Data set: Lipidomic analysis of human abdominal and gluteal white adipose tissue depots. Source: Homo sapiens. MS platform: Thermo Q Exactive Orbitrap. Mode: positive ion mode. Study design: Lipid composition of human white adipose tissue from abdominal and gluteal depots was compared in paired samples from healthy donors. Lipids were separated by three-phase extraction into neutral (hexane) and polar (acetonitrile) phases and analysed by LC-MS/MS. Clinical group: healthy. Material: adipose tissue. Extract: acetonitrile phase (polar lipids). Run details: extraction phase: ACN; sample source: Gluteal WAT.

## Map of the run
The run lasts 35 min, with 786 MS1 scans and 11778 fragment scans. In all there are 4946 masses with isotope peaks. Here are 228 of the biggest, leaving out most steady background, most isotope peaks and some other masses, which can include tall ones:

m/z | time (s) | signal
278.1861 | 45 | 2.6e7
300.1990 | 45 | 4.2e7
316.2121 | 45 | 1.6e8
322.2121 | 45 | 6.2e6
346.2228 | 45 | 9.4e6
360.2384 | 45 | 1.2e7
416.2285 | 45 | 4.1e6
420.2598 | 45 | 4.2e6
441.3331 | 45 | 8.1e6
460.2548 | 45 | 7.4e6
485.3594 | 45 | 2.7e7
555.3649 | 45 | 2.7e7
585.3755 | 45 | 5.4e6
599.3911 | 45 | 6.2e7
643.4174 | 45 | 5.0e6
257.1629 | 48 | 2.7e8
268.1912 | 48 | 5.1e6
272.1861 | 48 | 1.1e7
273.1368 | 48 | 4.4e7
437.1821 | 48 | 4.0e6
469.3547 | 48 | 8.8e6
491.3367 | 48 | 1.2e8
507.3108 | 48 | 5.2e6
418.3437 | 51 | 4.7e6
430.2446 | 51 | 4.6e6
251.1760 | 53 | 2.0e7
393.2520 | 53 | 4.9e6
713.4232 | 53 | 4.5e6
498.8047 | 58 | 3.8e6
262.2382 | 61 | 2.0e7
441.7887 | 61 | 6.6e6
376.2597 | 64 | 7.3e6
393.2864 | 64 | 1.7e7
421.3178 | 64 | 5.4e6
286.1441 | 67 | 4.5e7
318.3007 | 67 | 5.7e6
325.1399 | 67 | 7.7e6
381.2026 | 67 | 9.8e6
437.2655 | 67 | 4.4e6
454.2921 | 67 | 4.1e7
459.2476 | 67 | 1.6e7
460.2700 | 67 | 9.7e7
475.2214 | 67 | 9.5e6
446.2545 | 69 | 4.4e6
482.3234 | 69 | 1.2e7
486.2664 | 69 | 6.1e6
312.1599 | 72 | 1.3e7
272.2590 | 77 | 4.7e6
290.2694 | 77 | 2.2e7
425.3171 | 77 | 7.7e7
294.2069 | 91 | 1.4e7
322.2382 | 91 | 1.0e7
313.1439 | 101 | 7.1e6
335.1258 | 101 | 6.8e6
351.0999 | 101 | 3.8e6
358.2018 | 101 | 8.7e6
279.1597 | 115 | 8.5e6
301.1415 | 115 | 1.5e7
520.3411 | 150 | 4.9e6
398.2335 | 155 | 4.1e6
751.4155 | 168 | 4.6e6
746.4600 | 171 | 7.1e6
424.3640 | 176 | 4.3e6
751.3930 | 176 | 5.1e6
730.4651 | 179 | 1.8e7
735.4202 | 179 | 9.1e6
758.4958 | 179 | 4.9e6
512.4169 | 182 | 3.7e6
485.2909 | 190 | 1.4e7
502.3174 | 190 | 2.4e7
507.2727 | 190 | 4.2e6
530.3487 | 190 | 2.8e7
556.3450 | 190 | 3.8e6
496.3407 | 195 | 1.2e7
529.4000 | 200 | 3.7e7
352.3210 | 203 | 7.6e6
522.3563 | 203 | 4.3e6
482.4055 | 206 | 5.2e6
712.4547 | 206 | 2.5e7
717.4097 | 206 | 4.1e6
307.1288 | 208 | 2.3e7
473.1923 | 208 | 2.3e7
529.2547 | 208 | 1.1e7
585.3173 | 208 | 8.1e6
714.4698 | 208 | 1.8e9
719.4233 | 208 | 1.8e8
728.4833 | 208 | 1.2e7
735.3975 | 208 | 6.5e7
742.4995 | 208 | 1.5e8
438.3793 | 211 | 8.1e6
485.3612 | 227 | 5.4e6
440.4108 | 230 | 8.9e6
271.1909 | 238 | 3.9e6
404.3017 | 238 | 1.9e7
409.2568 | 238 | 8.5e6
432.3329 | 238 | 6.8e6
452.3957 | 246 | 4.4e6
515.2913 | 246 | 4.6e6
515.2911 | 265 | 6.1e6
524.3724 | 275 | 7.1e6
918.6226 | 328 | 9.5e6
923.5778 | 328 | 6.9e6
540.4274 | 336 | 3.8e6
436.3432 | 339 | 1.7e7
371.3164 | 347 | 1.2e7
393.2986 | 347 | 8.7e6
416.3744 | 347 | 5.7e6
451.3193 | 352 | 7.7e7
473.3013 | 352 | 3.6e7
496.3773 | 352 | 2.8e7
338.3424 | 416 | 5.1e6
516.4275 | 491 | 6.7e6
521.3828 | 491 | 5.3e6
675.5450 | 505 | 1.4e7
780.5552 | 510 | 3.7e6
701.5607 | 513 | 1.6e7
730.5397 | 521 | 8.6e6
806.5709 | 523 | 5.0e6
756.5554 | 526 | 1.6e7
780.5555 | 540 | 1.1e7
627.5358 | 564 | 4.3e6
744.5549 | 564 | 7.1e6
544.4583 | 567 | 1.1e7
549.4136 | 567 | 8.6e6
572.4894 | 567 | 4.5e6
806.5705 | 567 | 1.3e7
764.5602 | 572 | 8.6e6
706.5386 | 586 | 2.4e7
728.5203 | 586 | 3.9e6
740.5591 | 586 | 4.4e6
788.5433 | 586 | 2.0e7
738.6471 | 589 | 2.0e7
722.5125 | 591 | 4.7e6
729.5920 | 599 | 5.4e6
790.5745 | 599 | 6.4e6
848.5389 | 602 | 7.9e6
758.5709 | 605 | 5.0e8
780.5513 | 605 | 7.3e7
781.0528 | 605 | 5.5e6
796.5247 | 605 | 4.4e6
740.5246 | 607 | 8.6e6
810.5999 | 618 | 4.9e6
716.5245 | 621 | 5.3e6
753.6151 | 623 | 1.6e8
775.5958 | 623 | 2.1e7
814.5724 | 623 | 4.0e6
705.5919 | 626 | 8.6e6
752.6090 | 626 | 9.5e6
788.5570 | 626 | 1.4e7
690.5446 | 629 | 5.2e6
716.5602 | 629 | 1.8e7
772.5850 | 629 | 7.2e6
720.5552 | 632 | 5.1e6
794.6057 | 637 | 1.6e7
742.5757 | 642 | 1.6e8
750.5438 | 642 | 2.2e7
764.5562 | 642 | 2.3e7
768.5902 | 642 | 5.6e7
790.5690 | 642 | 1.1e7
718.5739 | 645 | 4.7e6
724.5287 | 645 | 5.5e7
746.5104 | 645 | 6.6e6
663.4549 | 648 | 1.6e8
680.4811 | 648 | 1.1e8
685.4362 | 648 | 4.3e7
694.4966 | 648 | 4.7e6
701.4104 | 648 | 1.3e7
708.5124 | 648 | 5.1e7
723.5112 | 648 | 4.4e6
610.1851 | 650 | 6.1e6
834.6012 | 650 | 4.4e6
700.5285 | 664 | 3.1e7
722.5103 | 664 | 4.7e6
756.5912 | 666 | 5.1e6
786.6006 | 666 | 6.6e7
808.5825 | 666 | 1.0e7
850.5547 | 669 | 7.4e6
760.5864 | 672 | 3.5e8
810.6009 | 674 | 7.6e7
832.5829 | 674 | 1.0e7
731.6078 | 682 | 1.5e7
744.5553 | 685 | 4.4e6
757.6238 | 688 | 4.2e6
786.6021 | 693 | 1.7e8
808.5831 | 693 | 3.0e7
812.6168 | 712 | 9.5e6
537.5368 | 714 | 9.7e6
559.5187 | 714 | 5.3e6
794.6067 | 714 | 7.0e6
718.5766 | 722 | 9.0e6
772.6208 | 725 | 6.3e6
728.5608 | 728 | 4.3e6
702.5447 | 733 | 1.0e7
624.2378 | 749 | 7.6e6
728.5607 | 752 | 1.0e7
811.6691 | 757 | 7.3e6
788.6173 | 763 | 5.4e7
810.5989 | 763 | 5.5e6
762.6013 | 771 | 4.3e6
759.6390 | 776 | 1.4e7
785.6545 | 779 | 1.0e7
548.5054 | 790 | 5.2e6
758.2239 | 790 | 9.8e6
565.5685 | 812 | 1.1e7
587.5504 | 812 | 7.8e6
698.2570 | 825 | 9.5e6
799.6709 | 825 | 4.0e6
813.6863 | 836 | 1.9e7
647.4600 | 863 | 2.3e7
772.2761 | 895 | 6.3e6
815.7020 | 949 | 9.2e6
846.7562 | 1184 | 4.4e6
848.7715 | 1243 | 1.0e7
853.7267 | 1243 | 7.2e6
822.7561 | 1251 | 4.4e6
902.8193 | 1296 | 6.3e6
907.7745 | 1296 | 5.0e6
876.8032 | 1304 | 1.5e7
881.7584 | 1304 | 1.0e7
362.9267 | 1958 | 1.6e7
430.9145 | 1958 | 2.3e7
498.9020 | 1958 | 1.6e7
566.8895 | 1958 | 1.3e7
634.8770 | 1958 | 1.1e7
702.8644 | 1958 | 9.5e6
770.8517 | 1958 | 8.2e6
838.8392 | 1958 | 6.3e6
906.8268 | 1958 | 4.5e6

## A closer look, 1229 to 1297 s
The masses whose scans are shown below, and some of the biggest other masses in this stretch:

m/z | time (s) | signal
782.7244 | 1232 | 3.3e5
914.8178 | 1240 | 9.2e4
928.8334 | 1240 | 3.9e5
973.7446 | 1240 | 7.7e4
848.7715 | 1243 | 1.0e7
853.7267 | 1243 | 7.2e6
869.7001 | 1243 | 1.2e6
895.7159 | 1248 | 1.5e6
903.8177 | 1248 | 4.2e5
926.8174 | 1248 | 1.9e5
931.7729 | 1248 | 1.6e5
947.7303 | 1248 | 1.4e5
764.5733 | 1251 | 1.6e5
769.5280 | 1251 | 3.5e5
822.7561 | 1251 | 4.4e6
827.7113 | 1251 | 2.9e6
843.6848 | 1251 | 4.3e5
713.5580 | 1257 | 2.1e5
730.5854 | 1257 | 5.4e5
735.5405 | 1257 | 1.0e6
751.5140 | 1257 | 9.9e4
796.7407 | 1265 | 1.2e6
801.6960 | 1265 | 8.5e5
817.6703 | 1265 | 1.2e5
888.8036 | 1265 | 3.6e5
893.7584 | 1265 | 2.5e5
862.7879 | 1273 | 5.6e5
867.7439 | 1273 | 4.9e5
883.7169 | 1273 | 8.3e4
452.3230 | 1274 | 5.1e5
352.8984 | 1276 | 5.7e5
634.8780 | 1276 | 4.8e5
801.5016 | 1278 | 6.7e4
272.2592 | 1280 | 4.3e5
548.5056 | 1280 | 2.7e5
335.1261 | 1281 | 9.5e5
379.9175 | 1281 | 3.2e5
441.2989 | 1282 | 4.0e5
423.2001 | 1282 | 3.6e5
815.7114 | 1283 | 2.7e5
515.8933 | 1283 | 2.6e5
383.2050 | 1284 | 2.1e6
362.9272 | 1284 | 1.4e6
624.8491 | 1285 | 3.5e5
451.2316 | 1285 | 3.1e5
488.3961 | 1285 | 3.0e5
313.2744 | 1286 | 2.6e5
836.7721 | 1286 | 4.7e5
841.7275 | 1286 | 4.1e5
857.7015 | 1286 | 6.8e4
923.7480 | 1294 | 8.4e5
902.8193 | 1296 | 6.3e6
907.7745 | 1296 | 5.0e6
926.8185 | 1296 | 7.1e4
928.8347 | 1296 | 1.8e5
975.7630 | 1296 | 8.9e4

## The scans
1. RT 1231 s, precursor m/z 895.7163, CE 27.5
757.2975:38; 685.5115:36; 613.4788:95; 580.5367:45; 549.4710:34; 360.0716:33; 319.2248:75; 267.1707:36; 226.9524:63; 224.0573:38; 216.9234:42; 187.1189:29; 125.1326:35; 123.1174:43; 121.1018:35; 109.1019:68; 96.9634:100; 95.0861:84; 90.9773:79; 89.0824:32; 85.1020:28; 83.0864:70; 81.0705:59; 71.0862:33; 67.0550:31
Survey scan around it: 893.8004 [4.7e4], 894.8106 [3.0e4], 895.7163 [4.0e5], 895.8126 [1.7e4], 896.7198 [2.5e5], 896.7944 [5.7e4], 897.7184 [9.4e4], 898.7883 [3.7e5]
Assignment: Tentative composition C55H100KO6+. Another ion of the same compound would help confirm this.

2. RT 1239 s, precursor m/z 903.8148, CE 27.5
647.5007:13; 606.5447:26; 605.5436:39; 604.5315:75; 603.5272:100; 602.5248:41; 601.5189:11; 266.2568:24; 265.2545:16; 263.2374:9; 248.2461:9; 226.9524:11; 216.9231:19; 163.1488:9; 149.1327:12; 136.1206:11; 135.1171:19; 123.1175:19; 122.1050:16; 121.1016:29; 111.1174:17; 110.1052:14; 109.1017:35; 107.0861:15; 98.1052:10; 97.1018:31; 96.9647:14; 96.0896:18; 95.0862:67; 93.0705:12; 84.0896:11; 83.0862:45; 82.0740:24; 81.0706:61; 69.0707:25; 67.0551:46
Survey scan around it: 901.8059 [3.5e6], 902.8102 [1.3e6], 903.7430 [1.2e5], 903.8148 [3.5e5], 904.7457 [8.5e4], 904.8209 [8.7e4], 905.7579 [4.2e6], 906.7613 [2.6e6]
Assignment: The ion is C56H107N2O6+. Another ion of the same compound would help confirm this. Estimated probability 0.97.
Peaks: 604.5315 C38H70NO4+ | 601.5189 C39H69O4+ | 263.2374 C18H31O+ | 163.1488 C12H19+ | 149.1327 C11H17+ | 135.1171 C10H15+ | 123.1175 C9H15+ | 121.1016 C9H13+ | 111.1174 C8H15+ | 109.1017 C8H13+ | 107.0861 C8H11+ | 97.1018 C7H13+ | 95.0862 C7H11+ | 93.0705 C7H9+ | 83.0862 C6H11+ | 81.0706 C6H9+ | 69.0707 C5H9+ | 67.0551 C5H7+

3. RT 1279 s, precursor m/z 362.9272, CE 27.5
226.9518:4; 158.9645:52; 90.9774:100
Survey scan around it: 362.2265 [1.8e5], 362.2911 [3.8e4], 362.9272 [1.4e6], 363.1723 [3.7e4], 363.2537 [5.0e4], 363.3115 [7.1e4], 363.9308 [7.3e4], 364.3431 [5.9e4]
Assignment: Likely salt cluster ion. Estimated probability 0.94.

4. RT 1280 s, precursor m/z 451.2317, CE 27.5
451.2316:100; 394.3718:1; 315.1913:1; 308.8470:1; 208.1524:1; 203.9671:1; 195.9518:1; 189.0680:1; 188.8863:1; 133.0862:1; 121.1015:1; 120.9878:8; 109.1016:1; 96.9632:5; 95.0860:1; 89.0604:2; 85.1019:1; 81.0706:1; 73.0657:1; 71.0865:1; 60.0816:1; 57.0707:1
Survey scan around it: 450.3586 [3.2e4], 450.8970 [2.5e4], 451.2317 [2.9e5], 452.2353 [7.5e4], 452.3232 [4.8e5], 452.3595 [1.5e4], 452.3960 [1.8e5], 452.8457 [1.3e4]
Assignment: The ion is C22H36NaO8+. Another ion of the same compound would help confirm this.

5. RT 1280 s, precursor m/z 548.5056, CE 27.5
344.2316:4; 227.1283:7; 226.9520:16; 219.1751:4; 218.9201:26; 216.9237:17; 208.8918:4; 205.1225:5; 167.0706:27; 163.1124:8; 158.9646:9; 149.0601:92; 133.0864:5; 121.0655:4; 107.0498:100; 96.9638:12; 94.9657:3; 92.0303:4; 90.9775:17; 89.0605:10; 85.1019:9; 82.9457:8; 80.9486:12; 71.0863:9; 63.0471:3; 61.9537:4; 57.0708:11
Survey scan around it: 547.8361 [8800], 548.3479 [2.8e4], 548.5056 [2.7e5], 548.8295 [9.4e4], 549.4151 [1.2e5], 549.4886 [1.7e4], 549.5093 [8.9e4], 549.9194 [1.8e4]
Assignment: [M+NH4]+ of C35H62O3; probably Irganox 1076, CCCCCCCCCCCCCCCCCCOC(=O)CCc1cc(C(C)(C)C)c(O)c(C(C)(C)C)c1 or a near isomer. Estimated probability 0.82. Likely class: Fatty Acyls.
Peaks: 219.1751 C15H23O+ | 205.1225 C13H17O2+ | 167.0706 C9H11O3+ | 163.1124 C11H15O+ | 149.0601 C9H9O2+ | 121.0655 C8H9O+ | 107.0498 C7H7O+ | 85.1019 C6H13+ | 71.0863 C5H11+ | 57.0708 C4H9+

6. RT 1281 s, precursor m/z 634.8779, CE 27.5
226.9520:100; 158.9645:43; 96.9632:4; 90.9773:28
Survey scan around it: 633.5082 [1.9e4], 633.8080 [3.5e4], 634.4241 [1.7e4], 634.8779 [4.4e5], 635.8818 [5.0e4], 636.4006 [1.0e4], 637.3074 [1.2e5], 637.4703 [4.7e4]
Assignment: Likely salt cluster ion. Estimated probability 0.80.

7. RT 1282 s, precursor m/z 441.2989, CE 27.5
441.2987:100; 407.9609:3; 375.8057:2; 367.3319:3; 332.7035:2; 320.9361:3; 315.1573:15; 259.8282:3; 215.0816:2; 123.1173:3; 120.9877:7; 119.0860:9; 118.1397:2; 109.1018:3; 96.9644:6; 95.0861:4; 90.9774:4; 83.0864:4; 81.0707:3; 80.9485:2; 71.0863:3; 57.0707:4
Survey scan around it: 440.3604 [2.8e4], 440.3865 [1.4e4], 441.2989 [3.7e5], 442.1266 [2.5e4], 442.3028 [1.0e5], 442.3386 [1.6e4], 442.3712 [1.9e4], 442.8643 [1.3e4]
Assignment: Tentatively Diisononyl phthalate, CC(C)CCCCCCOC(=O)c1ccccc1C(=O)OCCCCCCC(C)C or a related isomer (C26H42O4, [M+Na]+). A better scan would help confirm this. Estimated probability 0.67.
Peaks: 441.2987 precursor | 315.1573 C17H24NaO4+ | 123.1173 C9H15+ | 119.0860 C9H11+ | 109.1018 C8H13+ | 95.0861 C7H11+ | 83.0864 C6H11+ | 81.0707 C6H9+ | 71.0863 C5H11+ | 57.0707 C4H9+

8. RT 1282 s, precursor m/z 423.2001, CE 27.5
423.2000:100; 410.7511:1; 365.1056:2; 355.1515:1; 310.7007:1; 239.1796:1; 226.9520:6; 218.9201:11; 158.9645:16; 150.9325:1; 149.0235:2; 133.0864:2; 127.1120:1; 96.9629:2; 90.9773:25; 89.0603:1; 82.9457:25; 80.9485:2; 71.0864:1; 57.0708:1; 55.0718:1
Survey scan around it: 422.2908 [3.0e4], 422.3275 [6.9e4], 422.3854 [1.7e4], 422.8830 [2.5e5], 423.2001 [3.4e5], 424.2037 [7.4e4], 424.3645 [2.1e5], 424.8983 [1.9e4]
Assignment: The ion is C20H32NaO8+. Another ion of the same compound would help confirm this.

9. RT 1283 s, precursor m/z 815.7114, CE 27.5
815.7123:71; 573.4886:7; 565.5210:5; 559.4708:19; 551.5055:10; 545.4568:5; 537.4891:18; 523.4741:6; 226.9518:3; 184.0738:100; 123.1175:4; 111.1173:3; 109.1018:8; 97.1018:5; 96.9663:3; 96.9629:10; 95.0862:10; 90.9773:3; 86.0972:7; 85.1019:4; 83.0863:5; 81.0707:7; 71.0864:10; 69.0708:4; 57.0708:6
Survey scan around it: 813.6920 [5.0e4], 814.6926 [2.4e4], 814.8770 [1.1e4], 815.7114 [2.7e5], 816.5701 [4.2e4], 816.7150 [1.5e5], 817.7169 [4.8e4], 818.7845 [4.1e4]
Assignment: By mass alone: 109.1018 C8H13+, 97.1018 C7H13+, 95.0862 C7H11+, 83.0863 C6H11+.

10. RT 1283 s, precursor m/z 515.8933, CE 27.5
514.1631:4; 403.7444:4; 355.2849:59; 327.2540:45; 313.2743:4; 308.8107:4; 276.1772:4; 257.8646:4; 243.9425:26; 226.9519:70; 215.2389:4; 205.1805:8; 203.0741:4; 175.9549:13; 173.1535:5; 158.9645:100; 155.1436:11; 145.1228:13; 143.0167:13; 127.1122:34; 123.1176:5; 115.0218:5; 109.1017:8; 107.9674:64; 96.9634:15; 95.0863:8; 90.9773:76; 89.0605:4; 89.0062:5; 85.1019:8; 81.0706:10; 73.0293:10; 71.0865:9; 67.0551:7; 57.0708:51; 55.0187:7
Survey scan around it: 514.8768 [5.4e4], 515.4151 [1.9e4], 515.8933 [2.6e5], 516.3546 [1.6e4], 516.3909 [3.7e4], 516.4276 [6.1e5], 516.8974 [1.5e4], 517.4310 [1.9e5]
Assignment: Likely salt cluster ion: C6H6NO15Na8+. Estimated probability 0.73.

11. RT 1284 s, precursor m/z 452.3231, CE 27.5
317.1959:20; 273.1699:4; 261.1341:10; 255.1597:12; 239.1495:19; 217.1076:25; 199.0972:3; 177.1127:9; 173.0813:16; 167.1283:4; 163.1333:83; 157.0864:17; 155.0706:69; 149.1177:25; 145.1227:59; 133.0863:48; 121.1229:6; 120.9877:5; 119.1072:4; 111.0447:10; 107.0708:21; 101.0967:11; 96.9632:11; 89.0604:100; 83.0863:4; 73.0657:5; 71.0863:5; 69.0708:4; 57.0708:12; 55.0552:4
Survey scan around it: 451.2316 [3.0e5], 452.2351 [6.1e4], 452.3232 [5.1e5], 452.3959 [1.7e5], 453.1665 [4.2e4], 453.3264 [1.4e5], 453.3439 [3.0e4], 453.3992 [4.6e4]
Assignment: Likely Bis[2-(2-butoxyethoxy)ethyl] hexandioate, CCCCOCCOCCOC(=O)CCCCC(=O)OCCOCCOCCCC (C22H42O8, [M+NH4]+). Estimated probability 0.72.
Chance of each structure for C22H42O8 [M+NH4]+: Bis[2-(2-butoxyethoxy)ethyl] hexandioate, CCCCOCCOCCOC(=O)CCCCC(=O)OCCOCCOCCCC: 0.72 | none of these: 0.28
Peaks: 239.1495 C10H23O6+ | 217.1076 C10H17O5+ | 177.1127 C8H17O4+ | 173.0813 C8H13O4+ | 163.1333 C8H19O3+ (piece *OCCOCCOCCCC) | 157.0864 C8H13O3+ | 155.0706 C8H11O3+ | 149.1177 C7H17O3+ | 145.1227 C8H17O2+ (piece *CCOCCOCCCC) | 133.0863 C6H13O3+ | 111.0447 C6H7O2+ | 107.0708 C4H11O3+ | 101.0967 C6H13O+ (piece *CCOCCCC) | 89.0604 C4H9O2+ | 83.0863 C6H11+ | 73.0657 C4H9O+ (piece *OCCCC) | 71.0863 C5H11+ | 69.0708 C5H9+ | 57.0708 C4H9+ (piece *CCCC)

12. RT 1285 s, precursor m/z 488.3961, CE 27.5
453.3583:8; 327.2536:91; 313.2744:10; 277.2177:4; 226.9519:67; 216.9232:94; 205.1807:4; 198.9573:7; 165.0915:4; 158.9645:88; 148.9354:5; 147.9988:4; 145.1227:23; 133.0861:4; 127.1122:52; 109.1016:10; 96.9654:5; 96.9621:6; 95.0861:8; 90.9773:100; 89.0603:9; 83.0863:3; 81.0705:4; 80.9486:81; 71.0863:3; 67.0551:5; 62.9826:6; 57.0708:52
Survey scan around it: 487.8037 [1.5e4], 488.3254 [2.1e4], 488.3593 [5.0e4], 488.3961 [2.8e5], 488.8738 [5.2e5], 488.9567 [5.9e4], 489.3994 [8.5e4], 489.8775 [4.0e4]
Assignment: The ion is C27H54NO6+. Some main peaks are unassigned, so the spectrum may be mixed. The spectrum may be mixed.

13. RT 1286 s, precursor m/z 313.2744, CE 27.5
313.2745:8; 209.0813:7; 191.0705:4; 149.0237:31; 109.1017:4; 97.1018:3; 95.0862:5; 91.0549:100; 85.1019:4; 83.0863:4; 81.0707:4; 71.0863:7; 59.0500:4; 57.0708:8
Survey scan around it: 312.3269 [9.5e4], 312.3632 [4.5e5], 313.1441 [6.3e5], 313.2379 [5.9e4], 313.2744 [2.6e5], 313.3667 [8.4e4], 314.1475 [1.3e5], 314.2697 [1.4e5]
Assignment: Tentatively the lipid MG 16:0 (C19H38O4, [M+H-H2O]+). Estimated probability 0.56. The spectrum may be mixed.
Peaks: 313.2745 precursor | 95.0862 C7H11+ | 91.0549 C7H7+ | 71.0863 C5H11+ | 57.0708 C4H9+

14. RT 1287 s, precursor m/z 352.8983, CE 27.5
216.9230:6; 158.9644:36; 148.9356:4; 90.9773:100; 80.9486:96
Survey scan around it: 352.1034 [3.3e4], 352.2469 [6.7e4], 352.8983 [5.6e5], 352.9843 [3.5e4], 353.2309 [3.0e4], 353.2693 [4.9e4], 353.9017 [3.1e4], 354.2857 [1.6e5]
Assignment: Likely inorganic or metal-containing ion. Estimated probability 0.80.

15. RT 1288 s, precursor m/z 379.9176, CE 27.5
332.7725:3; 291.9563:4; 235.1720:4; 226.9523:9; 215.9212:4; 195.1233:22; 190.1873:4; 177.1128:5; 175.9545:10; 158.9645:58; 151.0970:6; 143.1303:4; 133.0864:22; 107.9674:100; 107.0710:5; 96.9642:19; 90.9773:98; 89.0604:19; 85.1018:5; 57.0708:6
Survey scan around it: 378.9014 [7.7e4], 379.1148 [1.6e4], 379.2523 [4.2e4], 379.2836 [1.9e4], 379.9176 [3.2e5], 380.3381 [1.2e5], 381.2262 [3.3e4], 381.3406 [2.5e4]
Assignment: Likely salt cluster ion: C4H4NO11Na6+. Estimated probability 0.87.

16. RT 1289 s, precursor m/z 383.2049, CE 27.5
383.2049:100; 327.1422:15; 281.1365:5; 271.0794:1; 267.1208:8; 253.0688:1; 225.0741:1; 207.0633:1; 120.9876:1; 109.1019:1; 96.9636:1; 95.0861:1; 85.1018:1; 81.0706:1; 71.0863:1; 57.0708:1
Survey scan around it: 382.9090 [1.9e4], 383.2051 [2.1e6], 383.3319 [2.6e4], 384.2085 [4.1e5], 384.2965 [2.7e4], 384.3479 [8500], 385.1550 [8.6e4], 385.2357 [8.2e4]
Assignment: Likely Tributyl citrate, CCCCOC(=O)CC(O)(CC(=O)OCCCC)C(=O)OCCCC (C18H32O7, [M+Na]+). Estimated probability 0.89.
Chance of each structure for C18H32O7 [M+Na]+: Tributyl citrate, CCCCOC(=O)CC(O)(CC(=O)OCCCC)C(=O)OCCCC: 0.89 | tris(2-methylpropyl) 2-hydroxypropane-1,2,3-tricarboxylate, CC(C)COC(=O)CC(O)(CC(=O)OCC(C)C)C(=O)OCC(C)C: 0.06 | none of these: 0.05
Peaks: 383.2049 precursor | 327.1422 C14H24NaO7+ | 281.1365 C13H22NaO5+ | 271.0794 C10H16NaO7+ | 267.1208 C12H20NaO5+ | 253.0688 C10H14NaO6+ | 207.0633 C9H12NaO4+ | 95.0861 C7H11+ | 85.1018 C6H13+ | 71.0863 C5H11+ | 57.0708 C4H9+ (piece *CCCC)

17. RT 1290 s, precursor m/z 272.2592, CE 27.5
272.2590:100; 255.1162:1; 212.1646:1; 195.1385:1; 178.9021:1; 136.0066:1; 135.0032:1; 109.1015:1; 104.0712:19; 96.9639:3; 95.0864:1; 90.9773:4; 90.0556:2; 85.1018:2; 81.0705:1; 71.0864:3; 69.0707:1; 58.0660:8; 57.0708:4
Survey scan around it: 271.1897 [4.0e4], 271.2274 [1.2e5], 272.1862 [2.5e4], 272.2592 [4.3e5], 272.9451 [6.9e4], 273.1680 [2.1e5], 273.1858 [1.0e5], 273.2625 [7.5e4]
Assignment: [M+H]+ of C16H33NO2; probably 2-(Dodecyldimethylammonio)acetate, CCCCCCCCCCCC[N+](C)(C)CC(=O)[O-] or a near isomer. Estimated probability 0.70. Likely class: Carboxylic acids and derivatives.
Peaks: 272.2590 precursor | 104.0712 C4H10NO2+ | 95.0864 C7H11+ | 90.0556 C3H8NO2+ | 85.1018 C6H13+ | 71.0864 C5H11+ | 58.0660 C3H8N+ | 57.0708 C4H9+

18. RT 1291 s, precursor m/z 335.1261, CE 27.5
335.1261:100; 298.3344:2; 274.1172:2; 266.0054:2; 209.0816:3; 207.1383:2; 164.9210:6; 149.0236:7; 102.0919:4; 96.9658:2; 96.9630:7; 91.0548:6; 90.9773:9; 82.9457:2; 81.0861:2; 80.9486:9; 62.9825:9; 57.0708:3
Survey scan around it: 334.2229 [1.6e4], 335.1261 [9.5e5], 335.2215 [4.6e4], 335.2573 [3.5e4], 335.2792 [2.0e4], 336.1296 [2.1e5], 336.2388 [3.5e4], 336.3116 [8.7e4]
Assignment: The ion is C19H20NaO4+. Another ion of the same compound would help confirm this.

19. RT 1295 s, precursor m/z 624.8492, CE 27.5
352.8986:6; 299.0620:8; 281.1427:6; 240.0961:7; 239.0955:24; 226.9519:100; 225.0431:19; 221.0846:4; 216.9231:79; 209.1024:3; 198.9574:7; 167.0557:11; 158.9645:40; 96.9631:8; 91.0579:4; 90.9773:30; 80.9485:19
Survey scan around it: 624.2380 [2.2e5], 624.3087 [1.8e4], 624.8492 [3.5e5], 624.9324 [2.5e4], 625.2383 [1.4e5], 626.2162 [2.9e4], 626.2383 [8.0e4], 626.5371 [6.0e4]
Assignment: Likely inorganic or metal-containing ion. Estimated probability 0.80.

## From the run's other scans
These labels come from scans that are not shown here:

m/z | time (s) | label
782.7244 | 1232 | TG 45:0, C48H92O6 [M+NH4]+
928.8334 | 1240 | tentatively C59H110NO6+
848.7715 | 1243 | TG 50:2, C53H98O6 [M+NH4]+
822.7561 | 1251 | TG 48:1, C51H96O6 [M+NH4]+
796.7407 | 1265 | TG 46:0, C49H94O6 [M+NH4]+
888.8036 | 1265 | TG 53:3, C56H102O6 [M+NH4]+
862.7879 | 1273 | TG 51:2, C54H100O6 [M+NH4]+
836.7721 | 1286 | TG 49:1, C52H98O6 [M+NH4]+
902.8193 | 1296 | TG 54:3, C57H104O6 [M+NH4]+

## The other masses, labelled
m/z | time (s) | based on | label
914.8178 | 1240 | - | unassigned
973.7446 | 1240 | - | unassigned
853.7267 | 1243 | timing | probably [M+Na]+ of the molecule that gives 848.7715 (TG 50:2)
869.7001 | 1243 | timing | probably [M+K]+ of the molecule that gives 848.7715 (TG 50:2)
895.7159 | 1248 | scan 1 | tentatively C55H100KO6+
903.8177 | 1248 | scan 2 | probably C56H107N2O6+
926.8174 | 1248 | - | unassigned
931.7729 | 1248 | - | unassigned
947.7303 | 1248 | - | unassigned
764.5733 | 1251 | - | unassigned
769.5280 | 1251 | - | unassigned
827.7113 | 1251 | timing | probably [M+Na]+ of the molecule that gives 822.7561 (TG 48:1)
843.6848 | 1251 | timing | probably [M+K]+ of the molecule that gives 822.7561 (TG 48:1)
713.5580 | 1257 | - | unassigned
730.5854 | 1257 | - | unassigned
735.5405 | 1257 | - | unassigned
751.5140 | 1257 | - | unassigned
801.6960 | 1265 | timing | probably [M+Na]+ of the molecule that gives 796.7407 (TG 46:0)
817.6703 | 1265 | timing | probably [M+K]+ of the molecule that gives 796.7407 (TG 46:0)
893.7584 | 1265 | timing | probably [M+Na]+ of the molecule that gives 888.8036 (TG 53:3)
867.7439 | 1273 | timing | probably [M+Na]+ of the molecule that gives 862.7879 (TG 51:2)
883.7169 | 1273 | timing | probably [M+K]+ of the molecule that gives 862.7879 (TG 51:2)
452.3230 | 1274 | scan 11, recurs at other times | likely Bis[2-(2-butoxyethoxy)ethyl] hexandioate, C22H42O8 [M+NH4]+, usually a lab contaminant (perhaps background, or a peak's tail)
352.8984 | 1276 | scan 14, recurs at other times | probably an inorganic or metal-containing ion (perhaps background, or a peak's tail)
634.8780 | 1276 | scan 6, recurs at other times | probably a salt cluster ion (perhaps background, or a peak's tail)
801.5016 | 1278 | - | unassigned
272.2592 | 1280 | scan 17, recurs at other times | likely 2-(Dodecyldimethylammonio)acetate or an isomer, C16H33NO2 [M+H]+, usually a lab contaminant (perhaps background, or a peak's tail)
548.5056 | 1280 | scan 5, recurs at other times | likely Irganox 1076 or an isomer, C35H62O3 [M+NH4]+, usually a lab contaminant (perhaps background, or a peak's tail)
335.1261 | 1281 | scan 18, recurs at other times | probably C19H20NaO4+ (perhaps background, or a peak's tail)
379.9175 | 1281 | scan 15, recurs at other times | probably a salt cluster ion (perhaps background, or a peak's tail)
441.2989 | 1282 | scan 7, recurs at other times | tentatively Diisononyl phthalate or an isomer, C26H42O4 [M+Na]+, usually a lab contaminant (perhaps background, or a peak's tail)
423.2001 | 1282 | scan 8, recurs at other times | probably C20H32NaO8+ (perhaps background, or a peak's tail)
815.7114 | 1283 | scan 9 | unassigned
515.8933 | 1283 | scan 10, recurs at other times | probably a salt cluster ion (perhaps background, or a peak's tail)
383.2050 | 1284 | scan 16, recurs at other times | likely Tributyl citrate, C18H32O7 [M+Na]+, usually a lab contaminant (perhaps background, or a peak's tail)
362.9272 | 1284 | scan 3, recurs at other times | probably a salt cluster ion (perhaps background, or a peak's tail)
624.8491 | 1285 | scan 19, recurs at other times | probably an inorganic or metal-containing ion (perhaps background, or a peak's tail)
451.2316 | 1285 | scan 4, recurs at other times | probably C22H36NaO8+ (perhaps background, or a peak's tail)
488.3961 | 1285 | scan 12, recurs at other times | probably C27H54NO6+ (the spectrum may be mixed) (perhaps background, or a peak's tail)
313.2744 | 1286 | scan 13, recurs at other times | tentatively MG 16:0, C19H38O4 [M+H-H2O]+ (the spectrum may be mixed) (perhaps background, or a peak's tail)
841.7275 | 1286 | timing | probably [M+Na]+ of the molecule that gives 836.7721 (TG 49:1)
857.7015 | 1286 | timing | probably [M+K]+ of the molecule that gives 836.7721 (TG 49:1)
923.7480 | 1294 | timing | probably [M+K]+ of the molecule that gives 902.8193 (TG 54:3)
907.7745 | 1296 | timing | probably [M+Na]+ of the molecule that gives 902.8193 (TG 54:3)
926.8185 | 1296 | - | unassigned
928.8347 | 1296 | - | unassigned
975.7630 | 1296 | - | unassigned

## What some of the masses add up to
- At 1243 s, 3 masses probably come from one molecule, TG 50:2 (C53H98O6): 848.7715 [M+NH4]+, 853.7267 [M+Na]+ and 869.7001 [M+K]+.
- At 1251 s, 3 masses probably come from one molecule, TG 48:1 (C51H96O6): 822.7561 [M+NH4]+, 827.7113 [M+Na]+ and 843.6848 [M+K]+.
- At 1265 s, 3 masses probably come from one molecule, TG 46:0 (C49H94O6): 796.7407 [M+NH4]+, 801.6960 [M+Na]+ and 817.6703 [M+K]+.
- At 1265 s, 2 masses probably come from one molecule, TG 53:3 (C56H102O6): 888.8036 [M+NH4]+ and 893.7584 [M+Na]+.
- At 1273 s, 3 masses probably come from one molecule, TG 51:2 (C54H100O6): 862.7879 [M+NH4]+, 867.7439 [M+Na]+ and 883.7169 [M+K]+.
- At 1286 s, 3 masses probably come from one molecule, TG 49:1 (C52H98O6): 836.7721 [M+NH4]+, 841.7275 [M+Na]+ and 857.7015 [M+K]+.
- At 1296 s, 3 masses probably come from one molecule, TG 54:3 (C57H104O6): 902.8193 [M+NH4]+, 907.7745 [M+Na]+ and 923.7480 [M+K]+.